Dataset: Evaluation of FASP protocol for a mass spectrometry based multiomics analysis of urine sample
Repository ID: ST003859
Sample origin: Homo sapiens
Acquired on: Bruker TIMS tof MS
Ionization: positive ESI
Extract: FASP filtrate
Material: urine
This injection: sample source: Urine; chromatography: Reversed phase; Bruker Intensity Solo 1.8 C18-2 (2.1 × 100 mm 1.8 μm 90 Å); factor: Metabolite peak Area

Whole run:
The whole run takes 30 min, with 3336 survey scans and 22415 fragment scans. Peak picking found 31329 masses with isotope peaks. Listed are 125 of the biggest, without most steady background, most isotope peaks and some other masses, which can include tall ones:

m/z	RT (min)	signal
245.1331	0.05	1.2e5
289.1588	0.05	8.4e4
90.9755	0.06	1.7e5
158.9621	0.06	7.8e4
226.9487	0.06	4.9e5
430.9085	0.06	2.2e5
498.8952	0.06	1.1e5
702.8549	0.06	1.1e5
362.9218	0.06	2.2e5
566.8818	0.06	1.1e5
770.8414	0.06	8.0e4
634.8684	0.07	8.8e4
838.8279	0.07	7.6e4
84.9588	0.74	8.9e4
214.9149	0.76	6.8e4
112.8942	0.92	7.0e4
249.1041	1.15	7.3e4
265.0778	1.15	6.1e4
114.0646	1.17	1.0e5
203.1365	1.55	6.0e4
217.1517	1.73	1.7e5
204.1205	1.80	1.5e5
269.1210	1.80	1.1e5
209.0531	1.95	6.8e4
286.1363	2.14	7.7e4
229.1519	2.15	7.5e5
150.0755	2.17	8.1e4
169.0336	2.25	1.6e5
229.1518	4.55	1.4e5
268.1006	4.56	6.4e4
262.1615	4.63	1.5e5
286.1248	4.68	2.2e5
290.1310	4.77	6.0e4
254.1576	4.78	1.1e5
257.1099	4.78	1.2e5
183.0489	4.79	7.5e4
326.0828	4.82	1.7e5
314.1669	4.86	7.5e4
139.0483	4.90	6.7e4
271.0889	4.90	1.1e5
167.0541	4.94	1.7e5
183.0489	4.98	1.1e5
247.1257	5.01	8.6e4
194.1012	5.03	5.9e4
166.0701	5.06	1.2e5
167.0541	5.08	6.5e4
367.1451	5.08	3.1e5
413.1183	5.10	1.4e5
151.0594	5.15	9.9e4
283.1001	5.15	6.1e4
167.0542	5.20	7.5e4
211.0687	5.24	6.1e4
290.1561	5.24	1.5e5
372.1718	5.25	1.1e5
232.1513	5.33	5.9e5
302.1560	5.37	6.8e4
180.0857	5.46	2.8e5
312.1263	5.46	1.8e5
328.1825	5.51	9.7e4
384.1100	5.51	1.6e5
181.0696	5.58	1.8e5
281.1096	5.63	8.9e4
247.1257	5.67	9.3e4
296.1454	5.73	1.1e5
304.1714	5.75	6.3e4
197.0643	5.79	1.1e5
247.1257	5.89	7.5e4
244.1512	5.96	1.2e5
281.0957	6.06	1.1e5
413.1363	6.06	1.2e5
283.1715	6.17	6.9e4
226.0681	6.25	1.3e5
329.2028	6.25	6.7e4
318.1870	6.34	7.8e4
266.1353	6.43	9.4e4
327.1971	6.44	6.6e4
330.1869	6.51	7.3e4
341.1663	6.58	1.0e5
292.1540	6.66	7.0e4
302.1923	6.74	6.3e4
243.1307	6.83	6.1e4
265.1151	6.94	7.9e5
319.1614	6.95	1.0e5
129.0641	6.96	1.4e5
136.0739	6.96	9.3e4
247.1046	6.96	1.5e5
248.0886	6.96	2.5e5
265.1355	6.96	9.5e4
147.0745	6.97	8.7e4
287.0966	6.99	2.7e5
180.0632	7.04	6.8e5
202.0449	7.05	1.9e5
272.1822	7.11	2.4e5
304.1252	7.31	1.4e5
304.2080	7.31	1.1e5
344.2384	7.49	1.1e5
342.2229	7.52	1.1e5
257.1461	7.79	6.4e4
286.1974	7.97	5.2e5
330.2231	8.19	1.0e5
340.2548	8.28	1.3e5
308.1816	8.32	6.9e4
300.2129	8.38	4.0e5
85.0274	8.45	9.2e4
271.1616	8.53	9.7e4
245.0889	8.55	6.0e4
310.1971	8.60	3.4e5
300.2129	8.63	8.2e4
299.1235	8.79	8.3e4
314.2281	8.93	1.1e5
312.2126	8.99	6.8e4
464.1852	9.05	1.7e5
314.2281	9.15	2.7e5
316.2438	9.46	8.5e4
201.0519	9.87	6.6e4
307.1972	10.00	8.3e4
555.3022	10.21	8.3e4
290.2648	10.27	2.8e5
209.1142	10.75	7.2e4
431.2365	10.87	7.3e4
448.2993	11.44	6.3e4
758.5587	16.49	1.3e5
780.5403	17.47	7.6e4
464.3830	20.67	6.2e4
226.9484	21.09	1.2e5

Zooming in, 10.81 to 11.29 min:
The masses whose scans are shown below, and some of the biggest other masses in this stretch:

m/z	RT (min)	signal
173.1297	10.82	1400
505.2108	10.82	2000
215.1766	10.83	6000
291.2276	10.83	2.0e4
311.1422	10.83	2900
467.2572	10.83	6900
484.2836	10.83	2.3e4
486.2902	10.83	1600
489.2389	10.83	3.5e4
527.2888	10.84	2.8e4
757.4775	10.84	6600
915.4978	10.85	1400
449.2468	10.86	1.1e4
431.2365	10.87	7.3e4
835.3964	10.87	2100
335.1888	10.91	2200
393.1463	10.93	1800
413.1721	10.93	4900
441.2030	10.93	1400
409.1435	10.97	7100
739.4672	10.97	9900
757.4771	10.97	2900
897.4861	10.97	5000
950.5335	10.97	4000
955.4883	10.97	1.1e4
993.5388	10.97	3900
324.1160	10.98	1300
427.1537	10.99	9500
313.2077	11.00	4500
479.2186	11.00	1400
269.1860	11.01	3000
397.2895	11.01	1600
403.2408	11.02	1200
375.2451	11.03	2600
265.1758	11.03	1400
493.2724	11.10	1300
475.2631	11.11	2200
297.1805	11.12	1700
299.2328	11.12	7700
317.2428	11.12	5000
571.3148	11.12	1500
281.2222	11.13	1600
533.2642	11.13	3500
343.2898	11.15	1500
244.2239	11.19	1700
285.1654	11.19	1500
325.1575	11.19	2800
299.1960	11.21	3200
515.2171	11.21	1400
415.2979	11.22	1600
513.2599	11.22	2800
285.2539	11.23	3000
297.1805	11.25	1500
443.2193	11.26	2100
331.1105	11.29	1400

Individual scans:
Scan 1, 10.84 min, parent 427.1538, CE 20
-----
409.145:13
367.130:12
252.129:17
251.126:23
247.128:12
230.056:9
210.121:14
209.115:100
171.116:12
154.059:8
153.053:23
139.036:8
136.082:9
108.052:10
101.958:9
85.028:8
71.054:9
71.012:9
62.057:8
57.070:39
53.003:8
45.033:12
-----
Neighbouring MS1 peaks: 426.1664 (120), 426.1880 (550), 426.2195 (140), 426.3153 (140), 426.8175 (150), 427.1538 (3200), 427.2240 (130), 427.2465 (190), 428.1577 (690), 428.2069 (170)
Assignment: Neutral losses: H2O to 409.145, C2H4O2 to 367.130, C6H8O6 to 251.126. Tentative composition C20H27O10+. This scan alone may not settle the call.

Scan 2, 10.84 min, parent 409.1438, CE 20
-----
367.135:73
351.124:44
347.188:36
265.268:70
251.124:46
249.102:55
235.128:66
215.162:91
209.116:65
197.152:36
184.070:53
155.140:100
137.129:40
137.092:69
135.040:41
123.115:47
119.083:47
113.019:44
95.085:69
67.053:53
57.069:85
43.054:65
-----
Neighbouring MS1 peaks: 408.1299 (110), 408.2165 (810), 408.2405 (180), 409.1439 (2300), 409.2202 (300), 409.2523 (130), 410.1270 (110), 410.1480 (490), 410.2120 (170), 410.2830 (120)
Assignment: Appears at about the same time as scan 1, whose fragments include this mass, so it may be a piece broken off in the ion source. From this scan alone: Neutral losses: C2H2O to 367.135. By mass alone: 57.069 C4H9+, 43.054 C3H7+. No confident formula. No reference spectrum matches.

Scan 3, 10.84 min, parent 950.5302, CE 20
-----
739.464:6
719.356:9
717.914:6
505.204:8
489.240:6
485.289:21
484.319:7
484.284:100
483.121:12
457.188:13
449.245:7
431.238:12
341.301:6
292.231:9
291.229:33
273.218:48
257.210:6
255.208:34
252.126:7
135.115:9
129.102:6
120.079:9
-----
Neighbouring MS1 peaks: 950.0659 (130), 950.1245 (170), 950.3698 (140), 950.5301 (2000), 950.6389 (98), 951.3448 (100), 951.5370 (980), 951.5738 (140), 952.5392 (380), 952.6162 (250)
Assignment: Tentatively Androsterone glucuronide, CC12CCC3C(CCC4CC(OC5OC(C(=O)O)C(O)C(O)C5O)CCC43C)C1CCC2=O or a related isomer (C25H38O8, [2M+NH4]+). Another ion of the same compound would help confirm this.

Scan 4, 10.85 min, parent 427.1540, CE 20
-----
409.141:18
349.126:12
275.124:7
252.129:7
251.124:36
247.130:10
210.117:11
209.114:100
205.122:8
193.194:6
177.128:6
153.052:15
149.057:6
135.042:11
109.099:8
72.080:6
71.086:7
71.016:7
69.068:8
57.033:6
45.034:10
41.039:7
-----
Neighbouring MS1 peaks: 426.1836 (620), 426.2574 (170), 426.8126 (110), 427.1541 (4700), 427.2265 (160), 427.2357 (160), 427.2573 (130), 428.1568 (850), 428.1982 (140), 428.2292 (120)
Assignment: Neutral losses: H2O to 409.141, C6H8O6 to 251.124. Tentative composition C20H27O10+. This scan alone may not settle the call. Some main peaks are unassigned, so the spectrum may be mixed.

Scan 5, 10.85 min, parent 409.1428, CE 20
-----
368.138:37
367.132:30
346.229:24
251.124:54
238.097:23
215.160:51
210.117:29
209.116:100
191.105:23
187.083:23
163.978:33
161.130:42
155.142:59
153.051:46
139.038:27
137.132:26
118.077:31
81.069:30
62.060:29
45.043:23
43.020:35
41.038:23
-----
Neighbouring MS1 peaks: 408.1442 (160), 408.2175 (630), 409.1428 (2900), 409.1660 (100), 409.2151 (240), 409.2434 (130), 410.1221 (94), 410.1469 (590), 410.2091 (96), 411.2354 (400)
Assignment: Elutes with scan 1, whose fragments include this mass, so it may be a piece broken off in the ion source. Going by this scan only: Neutral losses: C2H2O to 367.132. Tentative composition C20H25O9+. Another ion of the same compound would help confirm this. Some main peaks are unassigned, so the spectrum may be mixed.

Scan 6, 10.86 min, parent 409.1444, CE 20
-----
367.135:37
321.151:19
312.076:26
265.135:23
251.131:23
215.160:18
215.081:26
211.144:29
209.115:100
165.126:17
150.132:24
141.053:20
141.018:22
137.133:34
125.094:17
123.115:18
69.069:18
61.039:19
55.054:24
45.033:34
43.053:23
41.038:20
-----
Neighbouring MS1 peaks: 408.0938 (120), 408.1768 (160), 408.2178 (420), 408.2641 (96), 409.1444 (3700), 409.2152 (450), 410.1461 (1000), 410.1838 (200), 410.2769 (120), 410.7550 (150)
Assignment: Appears at about the same time as scan 1, whose fragments include this mass, so it may be a piece formed before the scan. Going by this scan only: Neutral losses: C2H2O to 367.135. Tentative composition C20H25O9+. Another ion of the same compound would help confirm this.

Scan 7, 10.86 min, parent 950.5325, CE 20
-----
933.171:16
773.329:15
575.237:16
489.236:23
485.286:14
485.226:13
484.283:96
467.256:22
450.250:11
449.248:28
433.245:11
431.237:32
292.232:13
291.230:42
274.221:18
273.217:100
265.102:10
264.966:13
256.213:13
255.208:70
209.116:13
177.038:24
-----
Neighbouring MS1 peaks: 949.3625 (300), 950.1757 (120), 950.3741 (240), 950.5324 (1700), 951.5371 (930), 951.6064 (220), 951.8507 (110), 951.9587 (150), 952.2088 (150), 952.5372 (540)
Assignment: Tentatively Androsterone glucuronide, CC12CCC3C(CCC4CC(OC5OC(C(=O)O)C(O)C(O)C5O)CCC43C)C1CCC2=O or a related isomer (C25H38O8, [2M+NH4]+). Another ion of the same compound would help confirm this.

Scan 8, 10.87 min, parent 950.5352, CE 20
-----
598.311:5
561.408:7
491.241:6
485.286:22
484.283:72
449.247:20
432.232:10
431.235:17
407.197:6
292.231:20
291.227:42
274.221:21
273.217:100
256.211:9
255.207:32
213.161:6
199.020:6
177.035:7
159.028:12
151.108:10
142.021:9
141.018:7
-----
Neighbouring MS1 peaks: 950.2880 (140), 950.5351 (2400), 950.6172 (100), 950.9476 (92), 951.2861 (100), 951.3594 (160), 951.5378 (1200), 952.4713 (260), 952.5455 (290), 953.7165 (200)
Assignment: Likely formula C25H38O8 ([2M+NH4]+, ion C50H80NO16+). Another ion of the same compound would help confirm this.

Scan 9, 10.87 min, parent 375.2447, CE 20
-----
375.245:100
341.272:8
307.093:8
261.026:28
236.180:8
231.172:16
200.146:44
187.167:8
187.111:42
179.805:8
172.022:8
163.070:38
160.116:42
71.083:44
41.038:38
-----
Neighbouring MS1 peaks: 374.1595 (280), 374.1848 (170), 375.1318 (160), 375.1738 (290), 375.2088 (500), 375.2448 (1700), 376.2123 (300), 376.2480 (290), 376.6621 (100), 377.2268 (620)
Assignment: By mass alone: 71.083 C5H11+, 41.038 C3H5+. Ranked ion formulas (unconfirmed): C22H35N2OS+ 0.22. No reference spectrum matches.

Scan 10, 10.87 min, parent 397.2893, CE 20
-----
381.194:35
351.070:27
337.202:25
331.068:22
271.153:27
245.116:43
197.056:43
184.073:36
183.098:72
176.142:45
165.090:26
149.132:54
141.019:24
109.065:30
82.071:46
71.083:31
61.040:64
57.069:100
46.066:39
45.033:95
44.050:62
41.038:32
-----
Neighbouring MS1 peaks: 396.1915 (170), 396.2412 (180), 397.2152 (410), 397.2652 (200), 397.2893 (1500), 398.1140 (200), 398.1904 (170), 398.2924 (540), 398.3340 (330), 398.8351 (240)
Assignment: By mass alone: 57.069 C4H9+, 46.066 C2H8N+, 45.033 C2H5O+, 44.050 C2H6N+, 41.038 C3H5+. No confident formula. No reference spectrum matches.

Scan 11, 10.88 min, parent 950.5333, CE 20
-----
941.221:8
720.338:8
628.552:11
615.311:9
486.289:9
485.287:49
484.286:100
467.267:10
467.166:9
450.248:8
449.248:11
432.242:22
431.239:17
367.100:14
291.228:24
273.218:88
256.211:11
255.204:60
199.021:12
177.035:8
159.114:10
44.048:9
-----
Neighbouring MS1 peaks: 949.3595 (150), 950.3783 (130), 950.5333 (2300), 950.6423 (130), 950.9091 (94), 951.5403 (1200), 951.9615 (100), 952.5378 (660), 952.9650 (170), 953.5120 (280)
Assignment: Tentative composition C50H80NO16+. Another ion of the same compound would help confirm this.

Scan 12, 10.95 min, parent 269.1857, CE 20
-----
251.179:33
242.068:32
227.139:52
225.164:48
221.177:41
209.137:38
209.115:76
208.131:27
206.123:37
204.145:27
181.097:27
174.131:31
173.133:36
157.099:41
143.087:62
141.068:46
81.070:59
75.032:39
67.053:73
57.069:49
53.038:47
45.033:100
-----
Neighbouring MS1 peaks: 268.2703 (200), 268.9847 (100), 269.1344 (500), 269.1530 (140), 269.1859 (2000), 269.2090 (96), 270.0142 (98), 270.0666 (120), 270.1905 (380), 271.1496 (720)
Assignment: Neutral losses: C3H6 to 227.139. Tentative composition C19H25O+. This scan alone may not settle the call.

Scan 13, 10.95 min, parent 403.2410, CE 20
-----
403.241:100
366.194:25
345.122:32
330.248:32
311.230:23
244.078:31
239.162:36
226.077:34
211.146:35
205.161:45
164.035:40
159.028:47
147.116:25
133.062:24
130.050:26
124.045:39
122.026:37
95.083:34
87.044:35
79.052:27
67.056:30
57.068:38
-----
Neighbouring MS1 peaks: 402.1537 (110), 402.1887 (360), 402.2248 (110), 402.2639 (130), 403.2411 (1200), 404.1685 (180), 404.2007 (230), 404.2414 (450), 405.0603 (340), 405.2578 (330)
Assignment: By mass alone: 87.044 C4H7O2+, 57.068 C4H9+. No confident formula. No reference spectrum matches.

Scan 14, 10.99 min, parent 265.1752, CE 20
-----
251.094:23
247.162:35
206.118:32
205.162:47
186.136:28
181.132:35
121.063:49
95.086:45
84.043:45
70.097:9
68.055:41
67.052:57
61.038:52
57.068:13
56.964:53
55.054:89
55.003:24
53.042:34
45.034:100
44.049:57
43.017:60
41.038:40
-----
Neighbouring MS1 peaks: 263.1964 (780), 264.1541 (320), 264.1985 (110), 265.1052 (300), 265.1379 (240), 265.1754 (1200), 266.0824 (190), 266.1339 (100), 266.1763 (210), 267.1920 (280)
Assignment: Tentative composition C16H25O3+. This scan alone may not settle the call. Some main peaks are unassigned, so the spectrum may be mixed.

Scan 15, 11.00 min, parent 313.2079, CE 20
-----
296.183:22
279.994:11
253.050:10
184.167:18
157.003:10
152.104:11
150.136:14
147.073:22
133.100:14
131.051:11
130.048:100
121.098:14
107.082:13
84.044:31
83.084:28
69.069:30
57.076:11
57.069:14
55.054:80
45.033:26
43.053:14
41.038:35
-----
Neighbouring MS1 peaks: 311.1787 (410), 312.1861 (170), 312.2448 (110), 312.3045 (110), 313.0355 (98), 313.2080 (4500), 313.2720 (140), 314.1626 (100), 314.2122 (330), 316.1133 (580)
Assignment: Neutral losses: NH3 to 296.183, C5H7NO3 to 184.167. Assigned product ions: 130.048 C5H8NO3+, 84.044 C4H6NO+, 55.054 C4H7+, 41.038 C3H5+. Tentative composition C16H29N2O4+. Class: Carboxylic acids and derivatives.

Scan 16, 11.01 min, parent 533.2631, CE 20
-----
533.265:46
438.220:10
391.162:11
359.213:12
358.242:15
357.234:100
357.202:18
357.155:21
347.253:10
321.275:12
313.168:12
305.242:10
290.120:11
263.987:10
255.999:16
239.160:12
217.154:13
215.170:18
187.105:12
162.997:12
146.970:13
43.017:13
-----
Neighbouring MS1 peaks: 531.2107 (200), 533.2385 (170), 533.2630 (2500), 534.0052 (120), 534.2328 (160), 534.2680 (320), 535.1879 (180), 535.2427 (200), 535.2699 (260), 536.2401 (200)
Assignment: Neutral losses: C6H8O6 to 357.234. Tentative composition C27H42NaO9+. This scan alone may not settle the call.

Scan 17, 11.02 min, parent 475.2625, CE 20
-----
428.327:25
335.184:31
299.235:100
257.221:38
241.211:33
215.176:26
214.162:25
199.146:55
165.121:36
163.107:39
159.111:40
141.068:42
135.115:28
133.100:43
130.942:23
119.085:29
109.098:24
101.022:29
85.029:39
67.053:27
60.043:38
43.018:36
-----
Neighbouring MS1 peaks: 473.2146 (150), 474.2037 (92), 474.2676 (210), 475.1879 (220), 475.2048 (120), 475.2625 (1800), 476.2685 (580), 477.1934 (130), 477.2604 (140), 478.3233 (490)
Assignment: Neutral losses: C6H8O6 to 299.235. Tentative composition C27H39O7+. This scan alone may not settle the call.

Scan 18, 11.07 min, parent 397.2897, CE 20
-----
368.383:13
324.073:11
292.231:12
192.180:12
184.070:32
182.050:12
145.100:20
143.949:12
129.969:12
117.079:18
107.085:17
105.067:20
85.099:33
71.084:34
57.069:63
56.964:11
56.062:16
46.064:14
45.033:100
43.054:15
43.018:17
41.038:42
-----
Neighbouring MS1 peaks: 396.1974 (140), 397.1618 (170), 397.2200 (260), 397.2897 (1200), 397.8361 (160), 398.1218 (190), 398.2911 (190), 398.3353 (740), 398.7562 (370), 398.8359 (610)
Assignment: By mass alone: 85.099 C6H13+, 71.084 C5H11+, 57.069 C4H9+, 45.033 C2H5O+, 41.038 C3H5+. No confident formula. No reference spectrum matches.

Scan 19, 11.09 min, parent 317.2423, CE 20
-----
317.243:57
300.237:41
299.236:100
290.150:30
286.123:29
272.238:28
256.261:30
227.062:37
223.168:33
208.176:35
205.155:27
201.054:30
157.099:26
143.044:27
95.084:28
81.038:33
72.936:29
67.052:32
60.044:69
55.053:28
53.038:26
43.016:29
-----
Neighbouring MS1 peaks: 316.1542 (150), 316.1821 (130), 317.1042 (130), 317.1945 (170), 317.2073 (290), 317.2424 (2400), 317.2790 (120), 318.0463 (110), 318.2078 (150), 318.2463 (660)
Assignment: Tentative composition C21H33O2+. This scan alone may not settle the call. Some main peaks are unassigned, so the spectrum may be mixed.

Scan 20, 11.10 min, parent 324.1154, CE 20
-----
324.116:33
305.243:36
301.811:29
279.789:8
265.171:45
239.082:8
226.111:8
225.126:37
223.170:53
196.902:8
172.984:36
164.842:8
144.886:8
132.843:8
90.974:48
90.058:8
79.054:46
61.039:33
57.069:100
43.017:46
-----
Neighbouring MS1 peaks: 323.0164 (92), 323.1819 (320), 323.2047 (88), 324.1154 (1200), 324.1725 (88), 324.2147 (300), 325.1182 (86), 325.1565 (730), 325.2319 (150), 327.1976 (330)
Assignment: By mass alone: 57.069 C4H9+, 43.017 C2H3O+. No confident formula. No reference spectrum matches.

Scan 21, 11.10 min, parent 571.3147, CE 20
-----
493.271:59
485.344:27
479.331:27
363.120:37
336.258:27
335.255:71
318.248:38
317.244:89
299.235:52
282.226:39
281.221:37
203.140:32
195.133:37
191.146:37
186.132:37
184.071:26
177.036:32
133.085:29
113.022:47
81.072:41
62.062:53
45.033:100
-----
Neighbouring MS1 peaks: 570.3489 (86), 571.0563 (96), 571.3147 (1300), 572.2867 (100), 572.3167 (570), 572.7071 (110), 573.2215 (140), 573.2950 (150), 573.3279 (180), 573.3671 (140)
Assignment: Neutral losses: C6H6 to 493.271. By mass alone: 45.033 C2H5O+. No confident formula. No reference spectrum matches.

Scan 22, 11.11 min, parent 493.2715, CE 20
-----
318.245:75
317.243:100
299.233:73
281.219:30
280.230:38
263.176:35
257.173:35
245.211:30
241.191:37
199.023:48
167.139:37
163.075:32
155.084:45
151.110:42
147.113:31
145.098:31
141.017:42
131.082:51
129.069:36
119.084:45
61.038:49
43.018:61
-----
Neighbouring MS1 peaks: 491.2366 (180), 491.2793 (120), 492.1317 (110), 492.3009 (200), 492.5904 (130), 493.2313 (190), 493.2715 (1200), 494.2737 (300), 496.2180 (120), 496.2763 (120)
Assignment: Neutral losses: C6H8O6 to 317.243. Tentative composition C27H41O8+. This scan alone may not settle the call.

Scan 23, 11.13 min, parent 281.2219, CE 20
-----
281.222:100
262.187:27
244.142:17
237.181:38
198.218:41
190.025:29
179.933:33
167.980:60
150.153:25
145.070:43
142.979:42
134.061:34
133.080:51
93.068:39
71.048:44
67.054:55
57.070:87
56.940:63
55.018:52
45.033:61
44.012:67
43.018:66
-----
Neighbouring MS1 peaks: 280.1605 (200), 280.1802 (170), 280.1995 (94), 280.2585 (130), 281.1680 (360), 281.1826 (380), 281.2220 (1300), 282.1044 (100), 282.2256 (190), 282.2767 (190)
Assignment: By mass alone: 57.070 C4H9+, 55.018 C3H3O+, 45.033 C2H5O+, 43.018 C2H3O+. No confident formula. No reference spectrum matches.

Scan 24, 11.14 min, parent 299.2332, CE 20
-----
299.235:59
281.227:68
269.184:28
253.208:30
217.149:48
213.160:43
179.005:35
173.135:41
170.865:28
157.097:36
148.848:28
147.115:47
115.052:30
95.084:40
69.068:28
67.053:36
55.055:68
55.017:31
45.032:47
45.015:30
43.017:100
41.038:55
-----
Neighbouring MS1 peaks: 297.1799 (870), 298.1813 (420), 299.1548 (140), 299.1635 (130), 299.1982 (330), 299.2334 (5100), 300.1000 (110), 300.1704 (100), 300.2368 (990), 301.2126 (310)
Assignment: The ion is C21H31O+. This scan alone may not settle the call.
Possible structures for C21H30O [M+H]+ (probability):
- C#CC1CCC2C3CC=C4CC(O)CCC4(C)C3CCC12C (0.04)
- C=CC1=CCC2C3CCC4CC(=O)CCC4(C)C3CC(C)C12 (0.03)
- C=CC1=CCC2C3CCC4CC(=O)CCC4(C)C3CCC12C (0.03)
- something else (0.90)

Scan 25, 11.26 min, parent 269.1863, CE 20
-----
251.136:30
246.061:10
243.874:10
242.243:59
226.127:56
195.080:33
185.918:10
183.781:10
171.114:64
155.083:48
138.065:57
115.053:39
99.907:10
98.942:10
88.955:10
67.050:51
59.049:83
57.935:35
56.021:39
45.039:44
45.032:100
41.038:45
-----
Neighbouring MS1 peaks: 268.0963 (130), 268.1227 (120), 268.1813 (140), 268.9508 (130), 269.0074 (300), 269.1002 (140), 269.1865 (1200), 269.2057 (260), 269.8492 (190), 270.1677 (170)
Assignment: Tentative composition C19H25O+. This scan alone may not settle the call. Some main peaks are unassigned, so the spectrum may be mixed. The spectrum may be mixed.

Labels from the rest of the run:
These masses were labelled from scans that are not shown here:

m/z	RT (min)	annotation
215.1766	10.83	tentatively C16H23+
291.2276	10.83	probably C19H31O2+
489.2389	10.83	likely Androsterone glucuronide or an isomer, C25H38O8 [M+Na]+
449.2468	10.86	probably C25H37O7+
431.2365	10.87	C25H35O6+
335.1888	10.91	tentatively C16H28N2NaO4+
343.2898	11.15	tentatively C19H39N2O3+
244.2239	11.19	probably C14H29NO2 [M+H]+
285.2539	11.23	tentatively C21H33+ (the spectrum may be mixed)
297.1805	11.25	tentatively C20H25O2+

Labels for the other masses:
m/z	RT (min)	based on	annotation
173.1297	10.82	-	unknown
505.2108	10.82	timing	probably [M+K]+ of the molecule that gives 489.2389 (likely Androsterone glucuronide or an isomer)
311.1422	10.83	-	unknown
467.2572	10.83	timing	probably [M+H]+ of the molecule that gives 489.2389 (likely Androsterone glucuronide or an isomer)
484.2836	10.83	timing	probably [M+NH4]+ of the molecule that gives 489.2389 (likely Androsterone glucuronide or an isomer)
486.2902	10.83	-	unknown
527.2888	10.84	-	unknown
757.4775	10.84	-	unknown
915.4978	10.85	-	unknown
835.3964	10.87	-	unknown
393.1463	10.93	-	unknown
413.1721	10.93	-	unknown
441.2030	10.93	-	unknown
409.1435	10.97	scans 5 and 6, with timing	C20H25O9+, probably an in-source fragment of the molecule that gives 427.1537 (tentatively C20H27O10+)
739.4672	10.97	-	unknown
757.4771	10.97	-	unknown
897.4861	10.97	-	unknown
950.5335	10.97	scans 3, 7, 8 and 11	tentatively Androsterone glucuronide or an isomer, C25H38O8 [2M+NH4]+
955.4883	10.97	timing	probably [2M+Na]+ of the molecule that gives 950.5335 (tentatively Androsterone glucuronide or an isomer)
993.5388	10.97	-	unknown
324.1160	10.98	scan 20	unknown
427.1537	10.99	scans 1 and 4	tentatively C20H27O10+
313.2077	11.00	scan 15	tentatively C16H29N2O4+
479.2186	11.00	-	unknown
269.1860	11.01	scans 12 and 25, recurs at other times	tentatively C19H25O+ (perhaps background, or a peak's tail)
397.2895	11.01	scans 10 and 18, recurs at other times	unknown (perhaps background, or a peak's tail)
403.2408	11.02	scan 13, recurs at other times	unknown (perhaps background, or a peak's tail)
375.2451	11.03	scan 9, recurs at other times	unknown (perhaps background, or a peak's tail)
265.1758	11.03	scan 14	tentatively C16H25O3+ (the spectrum may be mixed)
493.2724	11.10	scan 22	tentatively C27H41O8+
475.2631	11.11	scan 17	tentatively C27H39O7+
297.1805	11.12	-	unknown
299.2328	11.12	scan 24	probably C21H31O+
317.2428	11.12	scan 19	tentatively C21H33O2+ (the spectrum may be mixed)
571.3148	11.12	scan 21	unknown
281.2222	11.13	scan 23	unknown
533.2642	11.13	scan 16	tentatively C27H42NaO9+
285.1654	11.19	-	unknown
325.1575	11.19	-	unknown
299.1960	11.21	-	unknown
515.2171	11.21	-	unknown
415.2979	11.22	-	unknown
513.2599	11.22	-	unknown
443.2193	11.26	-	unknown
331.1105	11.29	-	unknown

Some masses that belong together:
- At 10.83 min, 4 masses probably come from one molecule, likely Androsterone glucuronide or an isomer (C25H38O8): 489.2389 [M+Na]+, 467.2572 [M+H]+, 484.2836 [M+NH4]+ and 505.2108 [M+K]+.
- At 10.97 min, 2 masses probably come from one molecule, tentatively Androsterone glucuronide or an isomer (C25H38O8): 950.5335 [2M+NH4]+ and 955.4883 [2M+Na]+.